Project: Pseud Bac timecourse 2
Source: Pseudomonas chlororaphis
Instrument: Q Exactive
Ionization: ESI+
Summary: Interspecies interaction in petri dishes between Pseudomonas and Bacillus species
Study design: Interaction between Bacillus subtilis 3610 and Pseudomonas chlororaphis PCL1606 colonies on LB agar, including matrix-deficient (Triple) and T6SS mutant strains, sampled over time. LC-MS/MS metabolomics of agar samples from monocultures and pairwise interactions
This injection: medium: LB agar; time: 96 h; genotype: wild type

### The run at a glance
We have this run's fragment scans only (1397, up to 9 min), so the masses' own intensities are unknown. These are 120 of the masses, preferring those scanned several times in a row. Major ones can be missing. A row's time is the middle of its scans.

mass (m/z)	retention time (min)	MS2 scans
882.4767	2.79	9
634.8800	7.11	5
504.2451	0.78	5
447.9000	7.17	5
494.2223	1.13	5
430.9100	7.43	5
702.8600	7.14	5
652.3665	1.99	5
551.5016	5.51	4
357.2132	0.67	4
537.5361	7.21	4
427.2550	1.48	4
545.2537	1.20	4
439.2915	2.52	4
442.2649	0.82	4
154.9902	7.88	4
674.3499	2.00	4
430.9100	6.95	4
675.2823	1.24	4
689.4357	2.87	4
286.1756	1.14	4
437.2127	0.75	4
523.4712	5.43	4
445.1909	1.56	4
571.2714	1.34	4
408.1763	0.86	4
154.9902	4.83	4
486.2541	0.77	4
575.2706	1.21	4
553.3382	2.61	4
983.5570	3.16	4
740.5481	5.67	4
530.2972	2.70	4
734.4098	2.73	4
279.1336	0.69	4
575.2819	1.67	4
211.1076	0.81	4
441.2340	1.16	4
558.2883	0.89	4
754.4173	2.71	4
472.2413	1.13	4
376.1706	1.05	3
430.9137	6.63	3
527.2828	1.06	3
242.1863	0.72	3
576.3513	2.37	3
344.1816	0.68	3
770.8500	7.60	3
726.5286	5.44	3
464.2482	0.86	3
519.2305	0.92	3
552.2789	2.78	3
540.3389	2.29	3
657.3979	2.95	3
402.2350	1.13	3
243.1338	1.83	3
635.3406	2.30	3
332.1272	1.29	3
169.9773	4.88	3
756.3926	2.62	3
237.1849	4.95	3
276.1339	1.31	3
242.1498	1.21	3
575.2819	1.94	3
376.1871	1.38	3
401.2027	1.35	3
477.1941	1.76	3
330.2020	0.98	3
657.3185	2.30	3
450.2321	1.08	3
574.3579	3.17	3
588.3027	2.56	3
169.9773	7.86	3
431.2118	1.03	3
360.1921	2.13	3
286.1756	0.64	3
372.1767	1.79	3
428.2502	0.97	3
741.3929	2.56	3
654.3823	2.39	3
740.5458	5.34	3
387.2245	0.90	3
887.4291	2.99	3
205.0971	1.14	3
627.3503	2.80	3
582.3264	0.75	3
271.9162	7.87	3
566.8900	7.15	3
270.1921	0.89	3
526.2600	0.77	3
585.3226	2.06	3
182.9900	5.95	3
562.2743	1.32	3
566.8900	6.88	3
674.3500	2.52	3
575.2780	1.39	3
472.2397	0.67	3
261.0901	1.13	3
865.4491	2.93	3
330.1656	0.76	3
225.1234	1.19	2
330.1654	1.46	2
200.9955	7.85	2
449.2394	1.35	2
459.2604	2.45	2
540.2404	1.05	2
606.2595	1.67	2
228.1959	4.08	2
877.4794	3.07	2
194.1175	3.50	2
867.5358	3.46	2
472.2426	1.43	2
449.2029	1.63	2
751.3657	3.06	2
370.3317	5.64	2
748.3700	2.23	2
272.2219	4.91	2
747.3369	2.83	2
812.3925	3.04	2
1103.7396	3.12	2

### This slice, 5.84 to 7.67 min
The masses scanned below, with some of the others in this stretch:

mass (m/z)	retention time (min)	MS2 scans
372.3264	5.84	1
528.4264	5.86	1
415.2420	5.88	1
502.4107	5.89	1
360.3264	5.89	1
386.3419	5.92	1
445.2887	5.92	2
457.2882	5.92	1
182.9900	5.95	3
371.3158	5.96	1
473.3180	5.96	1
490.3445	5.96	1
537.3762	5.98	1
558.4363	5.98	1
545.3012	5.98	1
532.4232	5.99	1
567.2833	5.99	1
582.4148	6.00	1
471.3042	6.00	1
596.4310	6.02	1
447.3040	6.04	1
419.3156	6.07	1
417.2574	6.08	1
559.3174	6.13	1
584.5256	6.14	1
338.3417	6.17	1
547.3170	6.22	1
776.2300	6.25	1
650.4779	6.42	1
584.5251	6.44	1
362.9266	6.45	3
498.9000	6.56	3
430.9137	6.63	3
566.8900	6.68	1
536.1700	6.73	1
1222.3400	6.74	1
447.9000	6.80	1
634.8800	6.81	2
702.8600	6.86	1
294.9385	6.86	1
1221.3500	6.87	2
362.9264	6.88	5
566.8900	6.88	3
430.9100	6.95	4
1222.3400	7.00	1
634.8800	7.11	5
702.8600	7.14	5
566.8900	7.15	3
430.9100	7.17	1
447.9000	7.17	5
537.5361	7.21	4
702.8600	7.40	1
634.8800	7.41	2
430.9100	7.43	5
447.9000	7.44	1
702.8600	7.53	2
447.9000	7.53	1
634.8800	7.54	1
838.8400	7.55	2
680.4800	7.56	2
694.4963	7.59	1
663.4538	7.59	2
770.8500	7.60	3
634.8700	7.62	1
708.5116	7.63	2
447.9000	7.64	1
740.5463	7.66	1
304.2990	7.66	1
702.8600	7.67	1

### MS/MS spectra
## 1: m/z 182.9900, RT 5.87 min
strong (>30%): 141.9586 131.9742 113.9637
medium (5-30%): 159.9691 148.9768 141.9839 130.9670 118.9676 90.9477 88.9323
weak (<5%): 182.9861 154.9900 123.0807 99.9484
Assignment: Reads as inorganic or metal-containing ion. (p = 0.80)

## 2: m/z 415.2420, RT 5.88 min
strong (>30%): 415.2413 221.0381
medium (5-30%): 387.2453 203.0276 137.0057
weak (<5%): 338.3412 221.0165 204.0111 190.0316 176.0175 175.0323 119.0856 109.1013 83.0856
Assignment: By mass alone: 119.0856 C9H11+, 83.0856 C6H11+. Formula candidates: C24H35N2O2S+ 0.23. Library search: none.

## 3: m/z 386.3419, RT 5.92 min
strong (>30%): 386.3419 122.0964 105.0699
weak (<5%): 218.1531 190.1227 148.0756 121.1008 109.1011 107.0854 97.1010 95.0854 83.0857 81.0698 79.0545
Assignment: A weak lead: FA 18:1 amide of phenethylamine, C26H43NO, [M+H]+. (p = 0.54).
Peak assignments:
105.0699 = C8H9+
122.0964 = C8H12N+
386.3419 = C26H44NO+ (precursor)

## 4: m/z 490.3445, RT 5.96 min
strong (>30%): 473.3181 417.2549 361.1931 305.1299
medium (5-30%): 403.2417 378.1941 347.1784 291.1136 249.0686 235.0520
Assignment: Tentative composition C29H49NO3P+. (p = 0.78). Likely class: Benzene and substituted derivatives.
Peak assignments:
235.0520 = C12H12O3P+
249.0686 = C13H14O3P+
291.1136 = C16H20O3P+ (loss of C13H29N)
305.1299 = C17H22O3P+ (loss of C12H27N)
347.1784 = C20H28O3P+ (loss of C9H21N)
361.1931 = C21H30O3P+ (loss of C8H19N)
417.2549 = C25H38O3P+ (loss of C4H11N)
473.3181 = C29H46O3P+ (loss of NH3)

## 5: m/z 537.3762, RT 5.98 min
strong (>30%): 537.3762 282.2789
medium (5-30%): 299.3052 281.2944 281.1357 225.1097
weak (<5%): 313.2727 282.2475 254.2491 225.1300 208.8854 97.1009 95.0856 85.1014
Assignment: Tentative composition C29H54NaO7+.

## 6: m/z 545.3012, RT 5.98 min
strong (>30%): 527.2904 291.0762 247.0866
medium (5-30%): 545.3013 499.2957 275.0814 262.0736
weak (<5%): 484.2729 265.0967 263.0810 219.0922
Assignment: Tentative composition C33H41N2O5+. (p = 0.77).
Peak assignments:
219.0922 = C15H11N2+
247.0866 = C16H11N2O+
275.0814 = C17H11N2O2+
291.0762 = C17H11N2O3+
499.2957 = C32H39N2O3+ (loss of CH2O2)
527.2904 = C33H39N2O4+ (loss of H2O)
545.3013 = C33H41N2O5+ (precursor)

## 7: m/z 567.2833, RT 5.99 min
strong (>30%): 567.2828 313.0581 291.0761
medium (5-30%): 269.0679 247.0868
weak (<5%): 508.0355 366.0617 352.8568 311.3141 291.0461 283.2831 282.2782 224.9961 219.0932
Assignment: Tentative composition C33H40N2NaO5+. Another ion of the same compound would help confirm this. (p = 0.76).
Peak assignments:
247.0868 = C16H11N2O+
269.0679 = C16H10N2NaO+
291.0761 = C17H11N2O3+
313.0581 = C17H10N2NaO3+
567.2828 = C33H40N2NaO5+ (precursor)

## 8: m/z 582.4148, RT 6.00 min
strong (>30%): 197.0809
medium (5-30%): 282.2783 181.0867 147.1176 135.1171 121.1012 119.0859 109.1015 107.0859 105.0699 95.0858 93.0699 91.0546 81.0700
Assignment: Formula candidates: C36H56NO5+ 0.84. Assuming C36H56NO5+: fragments: 282.2783 C18H36NO+, 197.0809 C10H13O4+, 181.0867 C10H13O3+, 147.1176 C11H15+, 135.1171 C10H15+, 121.1012 C9H13+, 119.0859 C9H11+, 109.1015 C8H13+, 107.0859 C8H11+, 105.0699 C8H9+, 95.0858 C7H11+, 93.0699 C7H9+, 91.0546 C7H7+, 81.0700 C6H9+. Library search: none.

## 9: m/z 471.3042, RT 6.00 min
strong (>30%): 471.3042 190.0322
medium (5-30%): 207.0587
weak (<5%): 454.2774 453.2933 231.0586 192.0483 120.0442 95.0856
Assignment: Formula candidates: C28H43N2O2S+ 0.37; C22H44N2NaO7+ 0.13. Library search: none.

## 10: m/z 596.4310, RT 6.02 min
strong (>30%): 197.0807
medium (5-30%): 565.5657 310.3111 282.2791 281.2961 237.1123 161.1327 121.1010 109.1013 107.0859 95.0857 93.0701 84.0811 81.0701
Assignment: By mass alone: 161.1327 C12H17+, 121.1010 C9H13+, 109.1013 C8H13+, 107.0859 C8H11+, 95.0857 C7H11+, 93.0701 C7H9+, 84.0811 C5H10N+, 81.0701 C6H9+. No formula scored well. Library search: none.

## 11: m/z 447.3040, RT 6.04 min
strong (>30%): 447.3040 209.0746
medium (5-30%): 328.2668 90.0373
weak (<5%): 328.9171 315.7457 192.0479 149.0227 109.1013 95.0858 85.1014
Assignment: Formula candidates: C26H43N2O2S+ 0.36. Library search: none.

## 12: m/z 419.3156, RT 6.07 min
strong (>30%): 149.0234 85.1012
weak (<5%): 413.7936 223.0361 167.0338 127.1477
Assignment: Tentatively Diisononyl phthalate, CC(C)CCCCCCOC(=O)c1ccccc1C(=O)OCCCCCCC(C)C or a related isomer (C26H42O4, [M+H]+). (p = 0.52). Likely class: Benzene and substituted derivatives.
Peak assignments:
85.1012 = C6H13+
149.0234 = C8H5O3+

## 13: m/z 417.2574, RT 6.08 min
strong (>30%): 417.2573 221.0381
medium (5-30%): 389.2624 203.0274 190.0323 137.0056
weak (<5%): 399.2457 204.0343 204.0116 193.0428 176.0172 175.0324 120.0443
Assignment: Likely formula C24H36N2O2S ([M+H]+, ion C24H37N2O2S+). (p = 0.87).
Peak assignments:
137.0056 = C7H5OS+
175.0324 = C9H7N2S+
190.0323 = C10H8NOS+
203.0274 = C10H7N2OS+
389.2624 = C23H37N2OS+ (loss of CO)
399.2457 = C24H35N2OS+ (loss of H2O)
417.2573 = C24H37N2O2S+ (precursor)

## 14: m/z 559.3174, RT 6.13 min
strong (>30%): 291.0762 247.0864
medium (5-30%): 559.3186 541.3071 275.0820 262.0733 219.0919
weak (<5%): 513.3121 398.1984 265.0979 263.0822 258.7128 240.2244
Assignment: Losses from the precursor: H2O to 541.3071. Formula candidates: C34H43N2O5+ 0.74. If right, neutral C34H42N2O5, [M+H]+. Assuming C34H43N2O5+: assigned ions: 541.3071 C34H41N2O4+, 291.0762 C17H11N2O3+, 275.0820 C17H11N2O2+, 247.0864 C16H11N2O+, 219.0919 C15H11N2+. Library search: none.

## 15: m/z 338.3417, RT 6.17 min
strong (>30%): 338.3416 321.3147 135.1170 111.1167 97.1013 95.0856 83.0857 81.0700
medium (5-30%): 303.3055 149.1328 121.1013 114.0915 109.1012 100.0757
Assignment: Likely formula C22H43NO ([M+H]+, ion C22H44NO+). (p = 0.97). Likely class: Fatty Acyls.
Peak assignments:
81.0700 = C6H9+
83.0857 = C6H11+
95.0856 = C7H11+
97.1013 = C7H13+
100.0757 = C5H10NO+
109.1012 = C8H13+
111.1167 = C8H15+
114.0915 = C6H12NO+
121.1013 = C9H13+
135.1170 = C10H15+
149.1328 = C11H17+
303.3055 = C22H39+ (loss of H2O + NH3)
321.3147 = C22H41O+ (loss of NH3)
338.3416 = C22H44NO+ (precursor)

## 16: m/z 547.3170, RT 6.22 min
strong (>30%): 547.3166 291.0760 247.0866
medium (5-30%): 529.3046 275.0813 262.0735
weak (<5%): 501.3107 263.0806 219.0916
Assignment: Tentative composition C33H43N2O5+. (p = 0.66).
Peak assignments:
219.0916 = C15H11N2+
247.0866 = C16H11N2O+
275.0813 = C17H11N2O2+
291.0760 = C17H11N2O3+
529.3046 = C33H41N2O4+ (loss of H2O)
547.3166 = C33H43N2O5+ (precursor)

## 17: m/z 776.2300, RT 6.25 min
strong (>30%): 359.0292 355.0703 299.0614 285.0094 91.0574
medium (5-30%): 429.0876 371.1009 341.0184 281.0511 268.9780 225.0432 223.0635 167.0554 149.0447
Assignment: Reads as siloxane background ion. (p = 0.95)

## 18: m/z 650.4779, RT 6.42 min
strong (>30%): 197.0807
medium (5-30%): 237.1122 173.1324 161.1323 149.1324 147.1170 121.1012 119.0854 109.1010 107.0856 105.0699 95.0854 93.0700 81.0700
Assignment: Formula candidates: C41H64NO5+ 0.64; C34H69NO8P+ 0.08. Assuming C41H64NO5+: fragment formulas: 237.1122 C13H17O4+, 197.0807 C10H13O4+, 173.1324 C13H17+, 161.1323 C12H17+, 149.1324 C11H17+, 147.1170 C11H15+, 121.1012 C9H13+, 119.0854 C9H11+, 109.1010 C8H13+, 107.0856 C8H11+, 105.0699 C8H9+, 95.0854 C7H11+, 93.0700 C7H9+, 81.0700 C6H9+. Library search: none.

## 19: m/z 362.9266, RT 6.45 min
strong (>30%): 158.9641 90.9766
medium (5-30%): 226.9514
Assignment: Reads as salt cluster ion. (p = 0.94)

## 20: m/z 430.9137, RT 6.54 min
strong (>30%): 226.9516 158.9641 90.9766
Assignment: Reads as salt cluster ion. (p = 0.84)

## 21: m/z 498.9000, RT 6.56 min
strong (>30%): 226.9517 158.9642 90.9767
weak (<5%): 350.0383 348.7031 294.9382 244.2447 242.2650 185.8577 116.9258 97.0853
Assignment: Reads as salt cluster ion. (p = 0.96)

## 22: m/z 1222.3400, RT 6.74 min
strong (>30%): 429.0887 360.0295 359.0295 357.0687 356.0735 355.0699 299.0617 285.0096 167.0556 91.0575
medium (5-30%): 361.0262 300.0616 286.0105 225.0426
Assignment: Reads as siloxane background ion. (p = 0.95)

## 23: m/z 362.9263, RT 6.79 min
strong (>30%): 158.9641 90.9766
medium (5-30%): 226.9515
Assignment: Reads as salt cluster ion. (p = 0.80)

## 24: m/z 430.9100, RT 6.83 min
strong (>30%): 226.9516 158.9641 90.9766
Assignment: Reads as salt cluster ion. (p = 0.80)

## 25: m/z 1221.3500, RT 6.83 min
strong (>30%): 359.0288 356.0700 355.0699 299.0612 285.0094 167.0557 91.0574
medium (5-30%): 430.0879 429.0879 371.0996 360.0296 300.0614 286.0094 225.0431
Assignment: Reads as siloxane background ion. (p = 0.95)

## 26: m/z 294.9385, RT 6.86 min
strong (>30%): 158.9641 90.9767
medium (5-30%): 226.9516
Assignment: Reads as salt cluster ion. (p = 0.80)

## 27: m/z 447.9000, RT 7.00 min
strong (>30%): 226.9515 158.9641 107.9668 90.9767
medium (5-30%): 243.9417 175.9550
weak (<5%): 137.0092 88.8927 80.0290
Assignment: Reads as inorganic or metal-containing ion. (p = 0.80)

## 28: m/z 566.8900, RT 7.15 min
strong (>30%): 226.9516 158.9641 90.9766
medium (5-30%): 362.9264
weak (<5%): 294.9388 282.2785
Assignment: Reads as salt cluster ion. (p = 0.80)

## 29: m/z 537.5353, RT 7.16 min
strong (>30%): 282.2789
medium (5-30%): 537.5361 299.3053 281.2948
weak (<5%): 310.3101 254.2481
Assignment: Likely N-[2-(hexadecanoylamino)ethyl]hexadecanamide, CCCCCCCCCCCCCCCC(=O)NCCNC(=O)CCCCCCCCCCCCCCC or a close isomer (C34H68N2O2, [M+H]+). (p = 0.73). Likely class: Fatty Acyls.
Peak assignments:
281.2948 = C18H37N2+
282.2789 = C18H36NO+
299.3053 = C18H39N2O+
537.5361 = C34H69N2O2+ (precursor)

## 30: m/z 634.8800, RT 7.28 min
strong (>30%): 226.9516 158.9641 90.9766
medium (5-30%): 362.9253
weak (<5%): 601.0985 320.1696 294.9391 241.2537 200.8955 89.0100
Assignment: Reads as salt cluster ion. (p = 0.80)

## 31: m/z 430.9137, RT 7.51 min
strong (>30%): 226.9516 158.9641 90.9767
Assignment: Reads as salt cluster ion. (p = 0.84)

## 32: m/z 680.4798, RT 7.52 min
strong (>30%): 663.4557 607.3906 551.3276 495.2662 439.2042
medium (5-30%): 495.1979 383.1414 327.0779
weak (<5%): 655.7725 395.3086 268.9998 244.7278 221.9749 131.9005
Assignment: [M+NH4]+ of C42H63O4P, probably Tris(2,4-di-tert-butylphenyl)phosphate, CC(C)(C)c1ccc(OP(=O)(Oc2ccc(C(C)(C)C)cc2C(C)(C)C)Oc2ccc(C(C)(C)C)cc2C(C)(C)C)c(C(C)(C)C)c1. (p = 0.84). Likely class: Organic phosphoric acids and derivatives.
Possible structures for C42H63O4P [M+NH4]+ (probability):
Tris(2,4-di-tert-butylphenyl)phosphate, CC(C)(C)c1ccc(OP(=O)(Oc2ccc(C(C)(C)C)cc2C(C)(C)C)Oc2ccc(C(C)(C)C)cc2C(C)(C)C)c(C(C)(C)C)c1 (84%)
none of these (16%)
Peak assignments:
327.0779 = C18H16O4P+
383.1414 = C22H24O4P+
439.2042 = C26H32O4P+
495.2662 = C30H40O4P+ (loss of C12H27N)
551.3276 = C34H48O4P+ (loss of C8H19N)
607.3906 = C38H56O4P+ (loss of C4H11N)
663.4557 = C42H64O4P+ (loss of NH3)

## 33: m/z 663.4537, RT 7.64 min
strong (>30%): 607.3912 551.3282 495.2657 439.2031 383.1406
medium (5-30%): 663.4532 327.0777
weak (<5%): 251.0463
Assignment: Elutes with scan 32, and the two masses fit one molecule, C42H63O4P, as [M+NH4]+ there and [M+H]+ here. Level 2: Tris(2,4-di-tert-butylphenyl)phosphate | C42H63O4P | [M+H]+ | CC(C)(C)c1ccc(OP(=O)(Oc2ccc(C(C)(C)C)cc2C(C)(C)C)Oc2ccc(C(C)(C)C)cc2C(C)(C)C)c(C(C)(C)C)c1. (Organic acids and derivatives / Organic phosphoric acids and derivatives).
Peak assignments:
383.1406 = C22H24O4P+
439.2031 = C26H32O4P+
495.2657 = C30H40O4P+ (loss of C12H24)
551.3282 = C34H48O4P+ (loss of C8H16)
607.3912 = C38H56O4P+ (loss of C4H8)
663.4532 = C42H64O4P+ (precursor)

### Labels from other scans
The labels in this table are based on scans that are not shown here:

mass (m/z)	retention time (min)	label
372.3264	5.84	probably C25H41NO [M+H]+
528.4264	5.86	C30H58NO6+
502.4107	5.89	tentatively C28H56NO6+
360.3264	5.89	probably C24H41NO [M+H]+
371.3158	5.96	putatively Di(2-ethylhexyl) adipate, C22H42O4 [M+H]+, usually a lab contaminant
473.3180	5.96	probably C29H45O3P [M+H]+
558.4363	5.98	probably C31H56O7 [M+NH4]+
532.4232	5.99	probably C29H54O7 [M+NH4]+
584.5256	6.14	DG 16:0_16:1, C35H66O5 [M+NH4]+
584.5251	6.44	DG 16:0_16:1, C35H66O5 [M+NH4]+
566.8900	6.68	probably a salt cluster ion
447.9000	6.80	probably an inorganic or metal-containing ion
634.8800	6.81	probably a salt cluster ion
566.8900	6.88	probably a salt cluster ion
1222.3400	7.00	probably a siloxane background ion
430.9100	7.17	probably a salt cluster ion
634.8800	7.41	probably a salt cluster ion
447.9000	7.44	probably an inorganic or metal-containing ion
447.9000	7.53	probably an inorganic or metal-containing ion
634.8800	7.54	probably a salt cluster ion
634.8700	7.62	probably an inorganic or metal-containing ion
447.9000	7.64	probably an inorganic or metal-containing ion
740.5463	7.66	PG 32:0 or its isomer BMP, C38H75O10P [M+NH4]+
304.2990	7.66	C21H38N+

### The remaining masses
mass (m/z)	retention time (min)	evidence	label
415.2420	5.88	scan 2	not assigned
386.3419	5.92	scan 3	tentatively FA 18:1 amide of phenethylamine, C26H43NO [M+H]+
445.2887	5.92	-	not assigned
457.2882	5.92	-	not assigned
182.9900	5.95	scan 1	probably an inorganic or metal-containing ion
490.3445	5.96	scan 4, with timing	probably [M+NH4]+ of the molecule that gives 473.3180 (C29H45O3P)
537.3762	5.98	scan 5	tentatively C29H54NaO7+
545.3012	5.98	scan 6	tentatively C33H41N2O5+
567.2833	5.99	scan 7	tentatively C33H40N2NaO5+
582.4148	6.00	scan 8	not assigned
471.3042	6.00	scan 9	not assigned
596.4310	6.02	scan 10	not assigned
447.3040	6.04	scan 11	not assigned
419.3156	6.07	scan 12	tentatively Diisononyl phthalate or an isomer, C26H42O4 [M+H]+, usually a lab contaminant
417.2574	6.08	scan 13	probably C24H36N2O2S [M+H]+
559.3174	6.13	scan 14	not assigned
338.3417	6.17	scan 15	probably C22H43NO [M+H]+
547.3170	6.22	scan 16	tentatively C33H43N2O5+
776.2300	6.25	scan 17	probably a siloxane background ion
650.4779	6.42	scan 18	not assigned
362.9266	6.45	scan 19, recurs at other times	probably a salt cluster ion (perhaps background, or a peak's tail)
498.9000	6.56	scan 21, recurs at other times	probably a salt cluster ion (perhaps background, or a peak's tail)
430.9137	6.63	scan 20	probably a salt cluster ion
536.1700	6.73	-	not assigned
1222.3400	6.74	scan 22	probably a siloxane background ion
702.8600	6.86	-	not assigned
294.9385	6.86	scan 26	probably a salt cluster ion
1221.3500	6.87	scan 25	probably a siloxane background ion
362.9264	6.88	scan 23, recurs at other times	probably a salt cluster ion (perhaps background, or a peak's tail)
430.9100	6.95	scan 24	probably a salt cluster ion
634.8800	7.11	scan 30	probably a salt cluster ion
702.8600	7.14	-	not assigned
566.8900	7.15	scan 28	probably a salt cluster ion
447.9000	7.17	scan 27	probably an inorganic or metal-containing ion
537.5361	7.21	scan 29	likely N-[2-(hexadecanoylamino)ethyl]hexadecanamide or an isomer, C34H68N2O2 [M+H]+, usually a lab contaminant
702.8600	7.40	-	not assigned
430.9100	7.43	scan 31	probably a salt cluster ion
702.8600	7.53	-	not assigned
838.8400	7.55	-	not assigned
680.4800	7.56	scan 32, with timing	probably [M+NH4]+ of the molecule that gives 663.4538 (putatively Tris(2,4-di-tert-butylphenyl)phosphate), usually a lab contaminant
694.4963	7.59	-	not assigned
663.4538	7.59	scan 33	putatively Tris(2,4-di-tert-butylphenyl)phosphate, C42H63O4P [M+H]+, usually a lab contaminant
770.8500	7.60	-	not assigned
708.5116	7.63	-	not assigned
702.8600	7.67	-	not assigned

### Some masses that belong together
- At 5.96 min, 2 masses probably come from one molecule, C29H45O3P: 473.3180 [M+H]+ and 490.3445 [M+NH4]+.
- At 7.59 min, 2 masses probably come from one molecule, putatively Tris(2,4-di-tert-butylphenyl)phosphate (C42H63O4P), usually a lab contaminant: 663.4538 [M+H]+ and 680.4800 [M+NH4]+.